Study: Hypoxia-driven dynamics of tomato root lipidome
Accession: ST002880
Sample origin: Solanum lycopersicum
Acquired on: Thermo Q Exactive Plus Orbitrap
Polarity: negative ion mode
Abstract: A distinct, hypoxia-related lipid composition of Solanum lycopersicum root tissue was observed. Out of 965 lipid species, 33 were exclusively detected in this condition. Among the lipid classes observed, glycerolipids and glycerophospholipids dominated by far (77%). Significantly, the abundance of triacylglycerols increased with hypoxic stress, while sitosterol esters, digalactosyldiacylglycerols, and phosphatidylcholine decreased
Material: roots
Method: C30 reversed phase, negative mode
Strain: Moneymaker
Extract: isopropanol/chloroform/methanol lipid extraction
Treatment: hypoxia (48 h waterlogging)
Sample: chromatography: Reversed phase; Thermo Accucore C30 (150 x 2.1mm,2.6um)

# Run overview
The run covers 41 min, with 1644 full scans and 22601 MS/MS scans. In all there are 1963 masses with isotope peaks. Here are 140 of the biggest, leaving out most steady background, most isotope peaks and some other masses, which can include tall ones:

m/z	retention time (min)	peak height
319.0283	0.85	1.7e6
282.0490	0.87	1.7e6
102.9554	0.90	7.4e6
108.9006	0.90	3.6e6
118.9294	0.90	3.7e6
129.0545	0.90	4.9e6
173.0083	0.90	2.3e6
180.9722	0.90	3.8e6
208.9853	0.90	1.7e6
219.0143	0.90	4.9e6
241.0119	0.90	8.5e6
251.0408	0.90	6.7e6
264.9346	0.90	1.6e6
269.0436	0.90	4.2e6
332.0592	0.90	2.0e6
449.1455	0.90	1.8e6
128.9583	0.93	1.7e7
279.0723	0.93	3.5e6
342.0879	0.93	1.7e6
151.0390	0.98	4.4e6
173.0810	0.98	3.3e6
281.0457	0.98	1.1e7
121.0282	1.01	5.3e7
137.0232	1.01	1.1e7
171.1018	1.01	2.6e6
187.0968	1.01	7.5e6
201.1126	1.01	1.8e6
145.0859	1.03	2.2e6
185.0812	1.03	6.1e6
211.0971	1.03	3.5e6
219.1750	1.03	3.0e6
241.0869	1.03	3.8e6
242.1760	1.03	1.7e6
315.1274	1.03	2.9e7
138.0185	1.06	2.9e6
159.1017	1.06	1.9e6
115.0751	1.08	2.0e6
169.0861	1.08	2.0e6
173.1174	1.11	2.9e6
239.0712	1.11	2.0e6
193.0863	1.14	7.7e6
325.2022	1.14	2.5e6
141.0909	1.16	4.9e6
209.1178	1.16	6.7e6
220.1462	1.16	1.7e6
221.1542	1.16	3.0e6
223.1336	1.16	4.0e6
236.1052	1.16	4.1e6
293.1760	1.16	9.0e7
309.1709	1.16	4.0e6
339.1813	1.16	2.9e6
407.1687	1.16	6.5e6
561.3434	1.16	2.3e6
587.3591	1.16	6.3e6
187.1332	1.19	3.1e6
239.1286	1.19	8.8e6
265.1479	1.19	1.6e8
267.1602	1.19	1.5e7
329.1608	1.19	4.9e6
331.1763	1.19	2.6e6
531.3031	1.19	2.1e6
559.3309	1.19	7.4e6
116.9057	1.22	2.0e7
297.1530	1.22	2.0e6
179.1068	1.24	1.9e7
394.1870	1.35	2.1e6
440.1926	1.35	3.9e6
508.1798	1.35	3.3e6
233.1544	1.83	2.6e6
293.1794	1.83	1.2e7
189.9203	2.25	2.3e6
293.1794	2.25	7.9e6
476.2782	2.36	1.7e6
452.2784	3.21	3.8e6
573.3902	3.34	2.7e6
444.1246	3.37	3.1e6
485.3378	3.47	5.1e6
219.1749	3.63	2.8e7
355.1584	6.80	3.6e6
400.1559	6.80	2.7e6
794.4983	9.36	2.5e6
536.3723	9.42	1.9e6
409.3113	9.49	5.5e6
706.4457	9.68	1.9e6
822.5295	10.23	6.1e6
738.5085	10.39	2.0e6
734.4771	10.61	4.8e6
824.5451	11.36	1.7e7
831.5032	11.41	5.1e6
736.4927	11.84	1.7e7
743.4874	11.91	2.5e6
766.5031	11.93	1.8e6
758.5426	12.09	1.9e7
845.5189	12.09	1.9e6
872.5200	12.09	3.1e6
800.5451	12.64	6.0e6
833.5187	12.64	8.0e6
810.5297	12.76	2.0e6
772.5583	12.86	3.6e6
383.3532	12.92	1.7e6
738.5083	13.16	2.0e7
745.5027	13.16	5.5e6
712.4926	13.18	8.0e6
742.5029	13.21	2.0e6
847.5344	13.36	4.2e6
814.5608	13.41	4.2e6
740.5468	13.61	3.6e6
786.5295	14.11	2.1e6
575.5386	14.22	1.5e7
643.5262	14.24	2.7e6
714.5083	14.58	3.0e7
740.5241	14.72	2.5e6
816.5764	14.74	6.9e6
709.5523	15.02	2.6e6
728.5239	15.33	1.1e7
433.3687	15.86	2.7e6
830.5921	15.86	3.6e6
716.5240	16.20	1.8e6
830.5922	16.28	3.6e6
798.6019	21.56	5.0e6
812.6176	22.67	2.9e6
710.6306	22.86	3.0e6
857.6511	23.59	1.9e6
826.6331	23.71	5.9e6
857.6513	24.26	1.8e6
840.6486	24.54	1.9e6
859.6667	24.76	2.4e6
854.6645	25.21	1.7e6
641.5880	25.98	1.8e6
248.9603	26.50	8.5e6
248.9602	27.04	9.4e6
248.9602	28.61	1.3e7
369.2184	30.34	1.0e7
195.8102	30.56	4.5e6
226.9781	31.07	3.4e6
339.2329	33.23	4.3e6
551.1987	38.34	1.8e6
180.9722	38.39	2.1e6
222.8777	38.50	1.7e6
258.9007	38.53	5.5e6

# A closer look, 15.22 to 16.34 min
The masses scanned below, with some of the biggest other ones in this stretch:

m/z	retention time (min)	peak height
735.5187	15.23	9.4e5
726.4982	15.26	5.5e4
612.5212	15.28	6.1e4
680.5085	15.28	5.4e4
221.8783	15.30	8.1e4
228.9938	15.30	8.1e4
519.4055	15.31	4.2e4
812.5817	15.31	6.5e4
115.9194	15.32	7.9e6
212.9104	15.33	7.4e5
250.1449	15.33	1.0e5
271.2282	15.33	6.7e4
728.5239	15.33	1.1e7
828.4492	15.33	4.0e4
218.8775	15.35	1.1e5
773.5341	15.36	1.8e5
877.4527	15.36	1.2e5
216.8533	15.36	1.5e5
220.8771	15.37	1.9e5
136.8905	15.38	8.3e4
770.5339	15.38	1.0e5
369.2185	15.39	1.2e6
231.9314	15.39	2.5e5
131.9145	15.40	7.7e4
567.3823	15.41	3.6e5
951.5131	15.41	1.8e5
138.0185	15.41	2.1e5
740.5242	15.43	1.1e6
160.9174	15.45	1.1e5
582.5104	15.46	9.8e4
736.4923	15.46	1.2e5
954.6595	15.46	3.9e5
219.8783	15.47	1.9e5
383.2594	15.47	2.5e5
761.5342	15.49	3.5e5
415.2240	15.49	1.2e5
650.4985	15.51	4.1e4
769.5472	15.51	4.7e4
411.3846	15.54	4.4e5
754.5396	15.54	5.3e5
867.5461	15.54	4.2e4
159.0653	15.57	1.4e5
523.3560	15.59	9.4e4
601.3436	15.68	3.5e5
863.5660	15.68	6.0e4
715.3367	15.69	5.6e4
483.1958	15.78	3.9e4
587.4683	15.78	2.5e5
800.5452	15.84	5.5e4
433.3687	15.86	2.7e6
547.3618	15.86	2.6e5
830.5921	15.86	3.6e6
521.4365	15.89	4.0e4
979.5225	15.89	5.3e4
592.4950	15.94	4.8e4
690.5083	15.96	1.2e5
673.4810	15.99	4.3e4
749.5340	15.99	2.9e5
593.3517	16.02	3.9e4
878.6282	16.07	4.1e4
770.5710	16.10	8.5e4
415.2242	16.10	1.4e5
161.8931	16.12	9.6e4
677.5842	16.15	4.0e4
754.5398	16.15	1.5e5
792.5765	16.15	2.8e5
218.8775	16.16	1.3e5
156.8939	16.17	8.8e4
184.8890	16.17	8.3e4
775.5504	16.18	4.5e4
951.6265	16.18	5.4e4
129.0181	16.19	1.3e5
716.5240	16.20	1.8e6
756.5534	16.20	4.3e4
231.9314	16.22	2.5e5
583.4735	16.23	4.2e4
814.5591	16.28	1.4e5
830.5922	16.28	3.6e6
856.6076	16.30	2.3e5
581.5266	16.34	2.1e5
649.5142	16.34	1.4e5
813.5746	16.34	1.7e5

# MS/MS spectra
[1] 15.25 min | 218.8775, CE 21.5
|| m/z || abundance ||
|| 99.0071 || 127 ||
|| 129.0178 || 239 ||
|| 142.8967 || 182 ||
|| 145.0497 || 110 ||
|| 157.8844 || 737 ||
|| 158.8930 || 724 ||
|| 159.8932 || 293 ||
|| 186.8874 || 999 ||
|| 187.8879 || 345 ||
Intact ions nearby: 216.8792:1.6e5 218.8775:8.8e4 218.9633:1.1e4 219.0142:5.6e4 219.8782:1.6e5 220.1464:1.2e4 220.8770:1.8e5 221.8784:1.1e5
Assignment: Likely inorganic or metal-containing ion.

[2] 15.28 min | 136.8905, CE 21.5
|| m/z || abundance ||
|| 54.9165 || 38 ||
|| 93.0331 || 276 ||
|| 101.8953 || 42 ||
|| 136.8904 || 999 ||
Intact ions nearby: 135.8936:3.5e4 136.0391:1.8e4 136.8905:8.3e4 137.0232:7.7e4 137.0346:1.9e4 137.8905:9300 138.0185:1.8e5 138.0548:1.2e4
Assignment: Likely inorganic or metal-containing ion. A better scan would help confirm this. The spectrum may be mixed.

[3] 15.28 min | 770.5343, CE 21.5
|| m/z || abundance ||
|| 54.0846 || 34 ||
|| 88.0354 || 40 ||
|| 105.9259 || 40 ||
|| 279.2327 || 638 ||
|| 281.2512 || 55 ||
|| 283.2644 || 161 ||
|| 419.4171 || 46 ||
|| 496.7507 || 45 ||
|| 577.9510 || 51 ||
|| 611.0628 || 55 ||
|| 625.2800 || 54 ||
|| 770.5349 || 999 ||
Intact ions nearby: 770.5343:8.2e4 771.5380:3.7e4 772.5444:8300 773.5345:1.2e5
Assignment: Ion C42H77NO9P-, likely [M-H]- of C42H78NO9P; structure open. A better scan would help confirm this.
Annotated peaks:
  279.2327 C18H31O2-
  283.2644 C18H35O2-
  770.5349 C42H77NO9P- (precursor)

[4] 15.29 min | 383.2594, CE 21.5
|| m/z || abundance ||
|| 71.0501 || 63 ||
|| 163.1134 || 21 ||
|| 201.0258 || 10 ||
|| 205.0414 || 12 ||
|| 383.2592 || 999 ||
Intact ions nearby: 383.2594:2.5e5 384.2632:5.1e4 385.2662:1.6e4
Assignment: Best ion formula, uncertain: C25H35O3-.
Ranked candidates for C25H36O3 [M-H]-:
  CC(C=CC1C(C)CC(O)C1CC=CCCCC(=O)O)CCc1ccccc1, p=0.23
  CC(C=CC1C(O)CC(C)C1CC=CCCCC(=O)O)CCc1ccccc1, p=0.04
  none of these, p=0.73
Annotated peaks:
  71.0501 C4H7O-
  163.1134 C11H15O-
  383.2592 C25H35O3- (precursor)

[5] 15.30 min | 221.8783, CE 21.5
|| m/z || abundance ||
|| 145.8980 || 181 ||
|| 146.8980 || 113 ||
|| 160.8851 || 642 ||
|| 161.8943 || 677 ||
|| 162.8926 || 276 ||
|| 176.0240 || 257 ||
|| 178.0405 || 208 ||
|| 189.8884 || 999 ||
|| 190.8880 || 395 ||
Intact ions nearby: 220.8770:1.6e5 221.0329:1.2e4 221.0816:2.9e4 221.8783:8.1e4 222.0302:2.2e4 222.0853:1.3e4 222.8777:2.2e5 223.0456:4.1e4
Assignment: Likely inorganic or metal-containing ion.

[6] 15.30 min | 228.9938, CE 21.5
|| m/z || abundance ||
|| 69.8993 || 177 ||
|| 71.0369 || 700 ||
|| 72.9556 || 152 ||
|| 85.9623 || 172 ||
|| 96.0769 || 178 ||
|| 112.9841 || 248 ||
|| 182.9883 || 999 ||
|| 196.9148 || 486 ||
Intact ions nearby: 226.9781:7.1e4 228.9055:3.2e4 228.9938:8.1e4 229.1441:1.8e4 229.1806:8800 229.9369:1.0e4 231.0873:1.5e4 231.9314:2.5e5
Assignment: Best ion formula, uncertain: C4H3F6O4-. Another ion of the same compound would help confirm this.

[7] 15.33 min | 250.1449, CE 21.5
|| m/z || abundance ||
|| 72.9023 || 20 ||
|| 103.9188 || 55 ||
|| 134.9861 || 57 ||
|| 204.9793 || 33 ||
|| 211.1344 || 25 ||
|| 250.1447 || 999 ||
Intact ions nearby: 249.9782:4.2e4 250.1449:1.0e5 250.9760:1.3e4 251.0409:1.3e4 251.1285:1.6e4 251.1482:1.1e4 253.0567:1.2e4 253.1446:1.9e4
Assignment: Likely inorganic or metal-containing ion. A better scan would help confirm this.

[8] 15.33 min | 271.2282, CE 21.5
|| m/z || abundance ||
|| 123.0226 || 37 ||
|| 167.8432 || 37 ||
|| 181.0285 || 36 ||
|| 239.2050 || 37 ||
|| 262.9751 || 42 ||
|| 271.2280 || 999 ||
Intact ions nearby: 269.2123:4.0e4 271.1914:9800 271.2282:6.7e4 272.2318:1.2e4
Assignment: Best ion formula, uncertain: C16H31O3-. A better scan would help confirm this.

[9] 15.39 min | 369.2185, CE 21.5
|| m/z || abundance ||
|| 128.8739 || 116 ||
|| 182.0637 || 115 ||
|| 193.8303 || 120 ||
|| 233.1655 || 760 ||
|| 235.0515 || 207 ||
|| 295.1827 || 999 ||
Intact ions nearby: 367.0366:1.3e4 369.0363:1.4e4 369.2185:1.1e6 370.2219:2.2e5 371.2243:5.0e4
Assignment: Best ion formula, uncertain: C22H29N2O3-. A better scan would help confirm this.

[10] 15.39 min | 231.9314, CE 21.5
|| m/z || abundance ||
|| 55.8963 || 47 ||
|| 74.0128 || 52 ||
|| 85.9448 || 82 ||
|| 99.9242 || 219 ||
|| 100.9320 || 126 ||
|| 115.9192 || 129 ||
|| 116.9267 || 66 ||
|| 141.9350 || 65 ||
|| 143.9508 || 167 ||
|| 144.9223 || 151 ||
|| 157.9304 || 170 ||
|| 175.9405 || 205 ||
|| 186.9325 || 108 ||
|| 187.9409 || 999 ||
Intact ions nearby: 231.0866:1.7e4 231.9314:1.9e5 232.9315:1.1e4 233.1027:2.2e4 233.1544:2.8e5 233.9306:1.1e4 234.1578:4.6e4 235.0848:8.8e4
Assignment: Likely inorganic or metal-containing ion.

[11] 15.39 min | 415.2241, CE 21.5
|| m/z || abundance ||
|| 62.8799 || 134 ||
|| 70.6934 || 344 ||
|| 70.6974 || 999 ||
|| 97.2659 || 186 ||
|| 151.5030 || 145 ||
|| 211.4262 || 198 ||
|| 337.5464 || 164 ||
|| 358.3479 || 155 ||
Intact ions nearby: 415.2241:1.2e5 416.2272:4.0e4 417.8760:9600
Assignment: Best ion formula, uncertain: C23H31N2O5-. Another ion of the same compound would help confirm this. Some main peaks are unassigned, so the spectrum may be mixed.

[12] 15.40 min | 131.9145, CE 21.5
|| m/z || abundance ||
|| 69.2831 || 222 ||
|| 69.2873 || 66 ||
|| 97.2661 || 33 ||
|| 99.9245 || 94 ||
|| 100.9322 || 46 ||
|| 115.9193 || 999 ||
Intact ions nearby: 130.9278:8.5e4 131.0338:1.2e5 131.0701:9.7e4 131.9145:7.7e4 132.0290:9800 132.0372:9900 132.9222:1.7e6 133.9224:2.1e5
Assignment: Likely inorganic or metal-containing ion. A better scan would help confirm this.

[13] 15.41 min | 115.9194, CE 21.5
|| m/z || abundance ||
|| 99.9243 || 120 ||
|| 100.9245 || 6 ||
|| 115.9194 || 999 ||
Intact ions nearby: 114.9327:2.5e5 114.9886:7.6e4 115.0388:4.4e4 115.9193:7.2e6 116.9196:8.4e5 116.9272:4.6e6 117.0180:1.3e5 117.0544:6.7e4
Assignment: Likely inorganic or metal-containing ion. A better scan would help confirm this.

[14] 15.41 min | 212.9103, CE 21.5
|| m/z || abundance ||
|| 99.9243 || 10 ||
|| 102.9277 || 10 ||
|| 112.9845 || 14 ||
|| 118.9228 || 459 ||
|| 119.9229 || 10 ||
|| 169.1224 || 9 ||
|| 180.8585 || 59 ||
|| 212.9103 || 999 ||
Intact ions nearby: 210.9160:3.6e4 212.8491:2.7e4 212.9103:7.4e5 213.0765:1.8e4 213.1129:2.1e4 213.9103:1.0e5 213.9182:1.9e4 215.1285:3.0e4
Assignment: Likely inorganic or metal-containing ion.

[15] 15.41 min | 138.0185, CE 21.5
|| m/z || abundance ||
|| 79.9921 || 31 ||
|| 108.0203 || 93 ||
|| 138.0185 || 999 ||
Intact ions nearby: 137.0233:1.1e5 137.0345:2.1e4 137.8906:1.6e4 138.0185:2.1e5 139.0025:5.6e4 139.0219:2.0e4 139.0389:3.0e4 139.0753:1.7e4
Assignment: Likely inorganic or metal-containing ion. A better scan would help confirm this.

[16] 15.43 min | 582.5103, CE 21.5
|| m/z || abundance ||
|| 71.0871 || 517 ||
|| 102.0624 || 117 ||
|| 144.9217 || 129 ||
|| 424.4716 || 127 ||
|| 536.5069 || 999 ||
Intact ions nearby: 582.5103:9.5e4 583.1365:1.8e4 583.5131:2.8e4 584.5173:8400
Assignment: Ion formula C35H68NO5-; adduct and structure open.

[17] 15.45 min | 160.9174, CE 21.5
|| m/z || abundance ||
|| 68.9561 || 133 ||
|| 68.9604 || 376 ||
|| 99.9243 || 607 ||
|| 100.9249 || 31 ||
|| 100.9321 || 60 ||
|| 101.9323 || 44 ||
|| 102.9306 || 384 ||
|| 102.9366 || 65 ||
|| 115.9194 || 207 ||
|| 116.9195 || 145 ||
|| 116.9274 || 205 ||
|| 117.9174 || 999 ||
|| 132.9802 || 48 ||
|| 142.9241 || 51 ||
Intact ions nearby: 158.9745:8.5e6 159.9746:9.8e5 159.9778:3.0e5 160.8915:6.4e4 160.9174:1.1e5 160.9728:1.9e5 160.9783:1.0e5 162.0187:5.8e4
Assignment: Likely inorganic or metal-containing ion. The spectrum may be mixed.

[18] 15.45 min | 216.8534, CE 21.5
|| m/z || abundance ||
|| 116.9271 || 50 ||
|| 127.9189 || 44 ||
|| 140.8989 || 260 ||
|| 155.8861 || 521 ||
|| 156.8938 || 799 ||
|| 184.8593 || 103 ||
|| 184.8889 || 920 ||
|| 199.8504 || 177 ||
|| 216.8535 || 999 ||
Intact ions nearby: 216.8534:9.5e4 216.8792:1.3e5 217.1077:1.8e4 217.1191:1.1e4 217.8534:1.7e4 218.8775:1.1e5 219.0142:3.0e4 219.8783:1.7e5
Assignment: Likely inorganic or metal-containing ion. The spectrum may be mixed.

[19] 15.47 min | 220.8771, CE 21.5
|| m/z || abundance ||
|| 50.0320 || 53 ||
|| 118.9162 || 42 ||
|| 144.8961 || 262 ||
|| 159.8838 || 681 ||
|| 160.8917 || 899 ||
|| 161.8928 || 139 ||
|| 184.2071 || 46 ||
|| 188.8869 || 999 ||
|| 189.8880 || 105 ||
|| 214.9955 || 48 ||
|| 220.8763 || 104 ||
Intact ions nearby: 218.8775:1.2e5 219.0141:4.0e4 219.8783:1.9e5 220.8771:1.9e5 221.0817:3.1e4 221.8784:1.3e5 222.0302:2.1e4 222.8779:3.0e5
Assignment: Likely inorganic or metal-containing ion.

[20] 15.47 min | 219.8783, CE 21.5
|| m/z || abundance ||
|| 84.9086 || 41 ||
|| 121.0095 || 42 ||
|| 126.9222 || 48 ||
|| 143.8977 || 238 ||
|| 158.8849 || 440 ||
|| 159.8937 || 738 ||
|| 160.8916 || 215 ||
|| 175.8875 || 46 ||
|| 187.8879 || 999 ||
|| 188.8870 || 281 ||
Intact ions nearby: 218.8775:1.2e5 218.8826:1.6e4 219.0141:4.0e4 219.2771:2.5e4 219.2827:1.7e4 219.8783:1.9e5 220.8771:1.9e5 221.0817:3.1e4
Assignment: Likely inorganic or metal-containing ion.

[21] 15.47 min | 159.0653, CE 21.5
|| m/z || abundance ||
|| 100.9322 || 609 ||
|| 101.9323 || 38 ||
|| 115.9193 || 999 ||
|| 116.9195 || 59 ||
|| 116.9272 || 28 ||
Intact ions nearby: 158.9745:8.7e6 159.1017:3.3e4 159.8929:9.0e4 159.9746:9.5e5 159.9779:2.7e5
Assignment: Likely inorganic or metal-containing ion. The spectrum may be mixed.

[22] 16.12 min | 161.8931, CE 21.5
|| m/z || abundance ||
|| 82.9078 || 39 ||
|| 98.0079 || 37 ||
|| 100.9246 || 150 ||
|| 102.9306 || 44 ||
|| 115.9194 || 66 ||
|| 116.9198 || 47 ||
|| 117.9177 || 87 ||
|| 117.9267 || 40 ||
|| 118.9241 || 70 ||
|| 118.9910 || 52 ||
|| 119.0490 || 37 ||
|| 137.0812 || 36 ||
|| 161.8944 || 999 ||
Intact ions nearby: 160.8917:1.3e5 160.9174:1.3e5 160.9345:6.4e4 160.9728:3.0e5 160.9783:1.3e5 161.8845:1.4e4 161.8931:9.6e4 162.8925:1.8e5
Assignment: Likely inorganic or metal-containing ion. The spectrum may be mixed.

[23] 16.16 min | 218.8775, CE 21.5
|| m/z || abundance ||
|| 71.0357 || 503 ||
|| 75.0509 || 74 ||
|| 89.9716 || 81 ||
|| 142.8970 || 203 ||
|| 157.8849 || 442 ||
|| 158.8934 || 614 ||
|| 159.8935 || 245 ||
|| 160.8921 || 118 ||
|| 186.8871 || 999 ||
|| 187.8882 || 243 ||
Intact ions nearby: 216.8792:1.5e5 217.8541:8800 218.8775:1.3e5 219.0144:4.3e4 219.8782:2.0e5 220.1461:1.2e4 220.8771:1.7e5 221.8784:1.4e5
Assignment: Likely inorganic or metal-containing ion.

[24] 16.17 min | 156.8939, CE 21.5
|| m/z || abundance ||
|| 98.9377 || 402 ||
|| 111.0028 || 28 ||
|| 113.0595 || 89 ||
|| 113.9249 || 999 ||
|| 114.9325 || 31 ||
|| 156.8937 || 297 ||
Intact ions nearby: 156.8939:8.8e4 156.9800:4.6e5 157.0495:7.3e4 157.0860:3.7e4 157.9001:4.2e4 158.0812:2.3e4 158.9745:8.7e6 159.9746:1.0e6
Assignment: Likely inorganic or metal-containing ion. The spectrum may be mixed.

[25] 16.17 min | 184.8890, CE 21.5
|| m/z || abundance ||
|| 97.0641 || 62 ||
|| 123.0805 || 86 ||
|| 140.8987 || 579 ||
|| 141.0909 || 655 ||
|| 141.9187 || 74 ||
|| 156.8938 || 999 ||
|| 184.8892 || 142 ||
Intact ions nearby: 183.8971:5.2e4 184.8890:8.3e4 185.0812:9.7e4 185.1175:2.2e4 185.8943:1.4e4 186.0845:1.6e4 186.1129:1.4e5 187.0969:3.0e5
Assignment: Mass differences fit CO to 156.8938, CO2 to 140.8987. The spectrum may be mixed.

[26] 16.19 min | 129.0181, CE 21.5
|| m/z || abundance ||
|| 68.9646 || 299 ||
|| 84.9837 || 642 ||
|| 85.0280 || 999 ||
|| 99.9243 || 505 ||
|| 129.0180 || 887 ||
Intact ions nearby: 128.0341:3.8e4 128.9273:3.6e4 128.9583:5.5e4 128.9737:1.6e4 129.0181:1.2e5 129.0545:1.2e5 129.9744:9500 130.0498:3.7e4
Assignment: Likely inorganic or metal-containing ion. The spectrum may be mixed.

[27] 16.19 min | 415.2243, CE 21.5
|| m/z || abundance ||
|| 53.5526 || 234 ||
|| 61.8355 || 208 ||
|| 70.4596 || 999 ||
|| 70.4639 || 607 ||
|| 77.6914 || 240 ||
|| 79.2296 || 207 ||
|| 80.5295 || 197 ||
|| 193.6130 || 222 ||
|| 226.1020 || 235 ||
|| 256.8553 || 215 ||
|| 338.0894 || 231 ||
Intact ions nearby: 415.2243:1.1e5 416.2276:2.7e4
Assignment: Best ion formula, uncertain: C23H31N2O5-. Another ion of the same compound would help confirm this. Some main peaks are unassigned, so the spectrum may be mixed.

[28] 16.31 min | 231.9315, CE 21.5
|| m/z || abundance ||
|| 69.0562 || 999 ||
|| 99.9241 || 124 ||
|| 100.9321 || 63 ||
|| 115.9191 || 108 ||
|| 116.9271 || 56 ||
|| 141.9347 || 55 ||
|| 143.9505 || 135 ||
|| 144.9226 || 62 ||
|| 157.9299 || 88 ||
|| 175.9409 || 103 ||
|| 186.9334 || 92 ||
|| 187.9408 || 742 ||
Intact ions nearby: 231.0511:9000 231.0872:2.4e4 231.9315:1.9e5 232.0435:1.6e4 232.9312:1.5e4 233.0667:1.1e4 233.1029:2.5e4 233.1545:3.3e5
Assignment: Likely inorganic or metal-containing ion.

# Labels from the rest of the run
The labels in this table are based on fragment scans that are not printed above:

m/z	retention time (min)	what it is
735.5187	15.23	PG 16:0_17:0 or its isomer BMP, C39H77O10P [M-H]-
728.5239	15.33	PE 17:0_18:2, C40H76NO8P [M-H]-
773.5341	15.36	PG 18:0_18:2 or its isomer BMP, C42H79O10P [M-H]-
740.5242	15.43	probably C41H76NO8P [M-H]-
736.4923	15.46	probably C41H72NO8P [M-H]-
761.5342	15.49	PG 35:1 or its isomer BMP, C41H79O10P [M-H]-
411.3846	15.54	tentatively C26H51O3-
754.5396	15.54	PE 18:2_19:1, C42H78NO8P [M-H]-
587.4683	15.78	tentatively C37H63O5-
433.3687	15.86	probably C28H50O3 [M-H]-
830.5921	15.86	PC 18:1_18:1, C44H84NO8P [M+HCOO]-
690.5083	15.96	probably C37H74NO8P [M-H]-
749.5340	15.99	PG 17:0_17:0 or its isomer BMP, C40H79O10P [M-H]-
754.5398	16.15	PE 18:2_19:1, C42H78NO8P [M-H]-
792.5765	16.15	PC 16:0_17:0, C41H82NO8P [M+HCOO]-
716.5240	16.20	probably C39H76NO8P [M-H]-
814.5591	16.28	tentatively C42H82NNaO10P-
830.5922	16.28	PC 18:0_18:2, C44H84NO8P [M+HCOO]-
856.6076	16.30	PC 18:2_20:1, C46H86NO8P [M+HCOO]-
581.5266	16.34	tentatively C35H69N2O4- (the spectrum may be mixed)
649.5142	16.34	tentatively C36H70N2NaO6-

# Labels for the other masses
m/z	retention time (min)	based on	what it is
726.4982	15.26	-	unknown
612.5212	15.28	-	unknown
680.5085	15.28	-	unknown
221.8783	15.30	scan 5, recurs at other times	probably an inorganic or metal-containing ion (perhaps background, or a peak's tail)
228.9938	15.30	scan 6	tentatively C4H3F6O4-
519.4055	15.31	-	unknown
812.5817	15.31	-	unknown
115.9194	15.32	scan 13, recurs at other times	probably an inorganic or metal-containing ion (perhaps background, or a peak's tail)
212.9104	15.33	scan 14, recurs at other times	probably an inorganic or metal-containing ion (perhaps background, or a peak's tail)
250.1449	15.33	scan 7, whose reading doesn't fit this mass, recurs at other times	unknown (perhaps background, or a peak's tail)
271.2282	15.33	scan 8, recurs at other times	tentatively C16H31O3- (perhaps background, or a peak's tail)
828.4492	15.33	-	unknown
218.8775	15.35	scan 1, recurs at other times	probably an inorganic or metal-containing ion (perhaps background, or a peak's tail)
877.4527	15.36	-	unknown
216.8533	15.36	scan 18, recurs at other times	probably an inorganic or metal-containing ion (perhaps background, or a peak's tail)
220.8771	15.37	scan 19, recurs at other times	probably an inorganic or metal-containing ion (perhaps background, or a peak's tail)
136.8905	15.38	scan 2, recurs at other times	probably an inorganic or metal-containing ion (perhaps background, or a peak's tail)
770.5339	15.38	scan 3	probably C42H78NO9P [M-H]-
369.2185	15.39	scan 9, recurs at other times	tentatively C22H29N2O3- (perhaps background, or a peak's tail)
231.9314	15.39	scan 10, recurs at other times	probably an inorganic or metal-containing ion (perhaps background, or a peak's tail)
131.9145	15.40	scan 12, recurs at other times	probably an inorganic or metal-containing ion (perhaps background, or a peak's tail)
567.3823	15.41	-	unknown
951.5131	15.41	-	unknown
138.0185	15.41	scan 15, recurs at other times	probably an inorganic or metal-containing ion (perhaps background, or a peak's tail)
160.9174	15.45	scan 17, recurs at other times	probably an inorganic or metal-containing ion (perhaps background, or a peak's tail)
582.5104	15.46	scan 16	probably C35H68NO5-
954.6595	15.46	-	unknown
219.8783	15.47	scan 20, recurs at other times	probably an inorganic or metal-containing ion (perhaps background, or a peak's tail)
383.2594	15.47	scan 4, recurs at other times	tentatively C25H35O3- (perhaps background, or a peak's tail)
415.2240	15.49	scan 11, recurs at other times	tentatively C23H31N2O5- (the spectrum may be mixed) (perhaps background, or a peak's tail)
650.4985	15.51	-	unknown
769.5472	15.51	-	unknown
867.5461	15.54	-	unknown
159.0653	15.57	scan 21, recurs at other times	probably an inorganic or metal-containing ion (perhaps background, or a peak's tail)
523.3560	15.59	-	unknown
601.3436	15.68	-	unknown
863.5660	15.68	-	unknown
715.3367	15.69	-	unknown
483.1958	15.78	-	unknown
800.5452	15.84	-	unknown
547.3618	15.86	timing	probably [M+CF3COO]- of the molecule that gives 433.3687 (C28H50O3)
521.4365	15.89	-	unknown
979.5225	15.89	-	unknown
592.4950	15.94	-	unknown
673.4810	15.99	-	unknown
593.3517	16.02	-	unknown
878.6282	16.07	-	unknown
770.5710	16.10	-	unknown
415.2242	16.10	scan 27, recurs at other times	tentatively C23H31N2O5- (the spectrum may be mixed) (perhaps background, or a peak's tail)
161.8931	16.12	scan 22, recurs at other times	probably an inorganic or metal-containing ion (perhaps background, or a peak's tail)
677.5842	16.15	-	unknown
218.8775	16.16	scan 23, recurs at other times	probably an inorganic or metal-containing ion (perhaps background, or a peak's tail)
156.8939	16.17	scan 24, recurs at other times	probably an inorganic or metal-containing ion (perhaps background, or a peak's tail)
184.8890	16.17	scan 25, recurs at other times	unknown (perhaps background, or a peak's tail)
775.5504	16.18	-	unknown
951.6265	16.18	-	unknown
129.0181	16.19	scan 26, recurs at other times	probably an inorganic or metal-containing ion (perhaps background, or a peak's tail)
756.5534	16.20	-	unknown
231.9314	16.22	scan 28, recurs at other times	probably an inorganic or metal-containing ion (perhaps background, or a peak's tail)
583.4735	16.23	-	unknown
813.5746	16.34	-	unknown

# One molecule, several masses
- At 15.86 min, 2 masses probably come from one molecule, C28H50O3: 433.3687 [M-H]- and 547.3618 [M+CF3COO]-.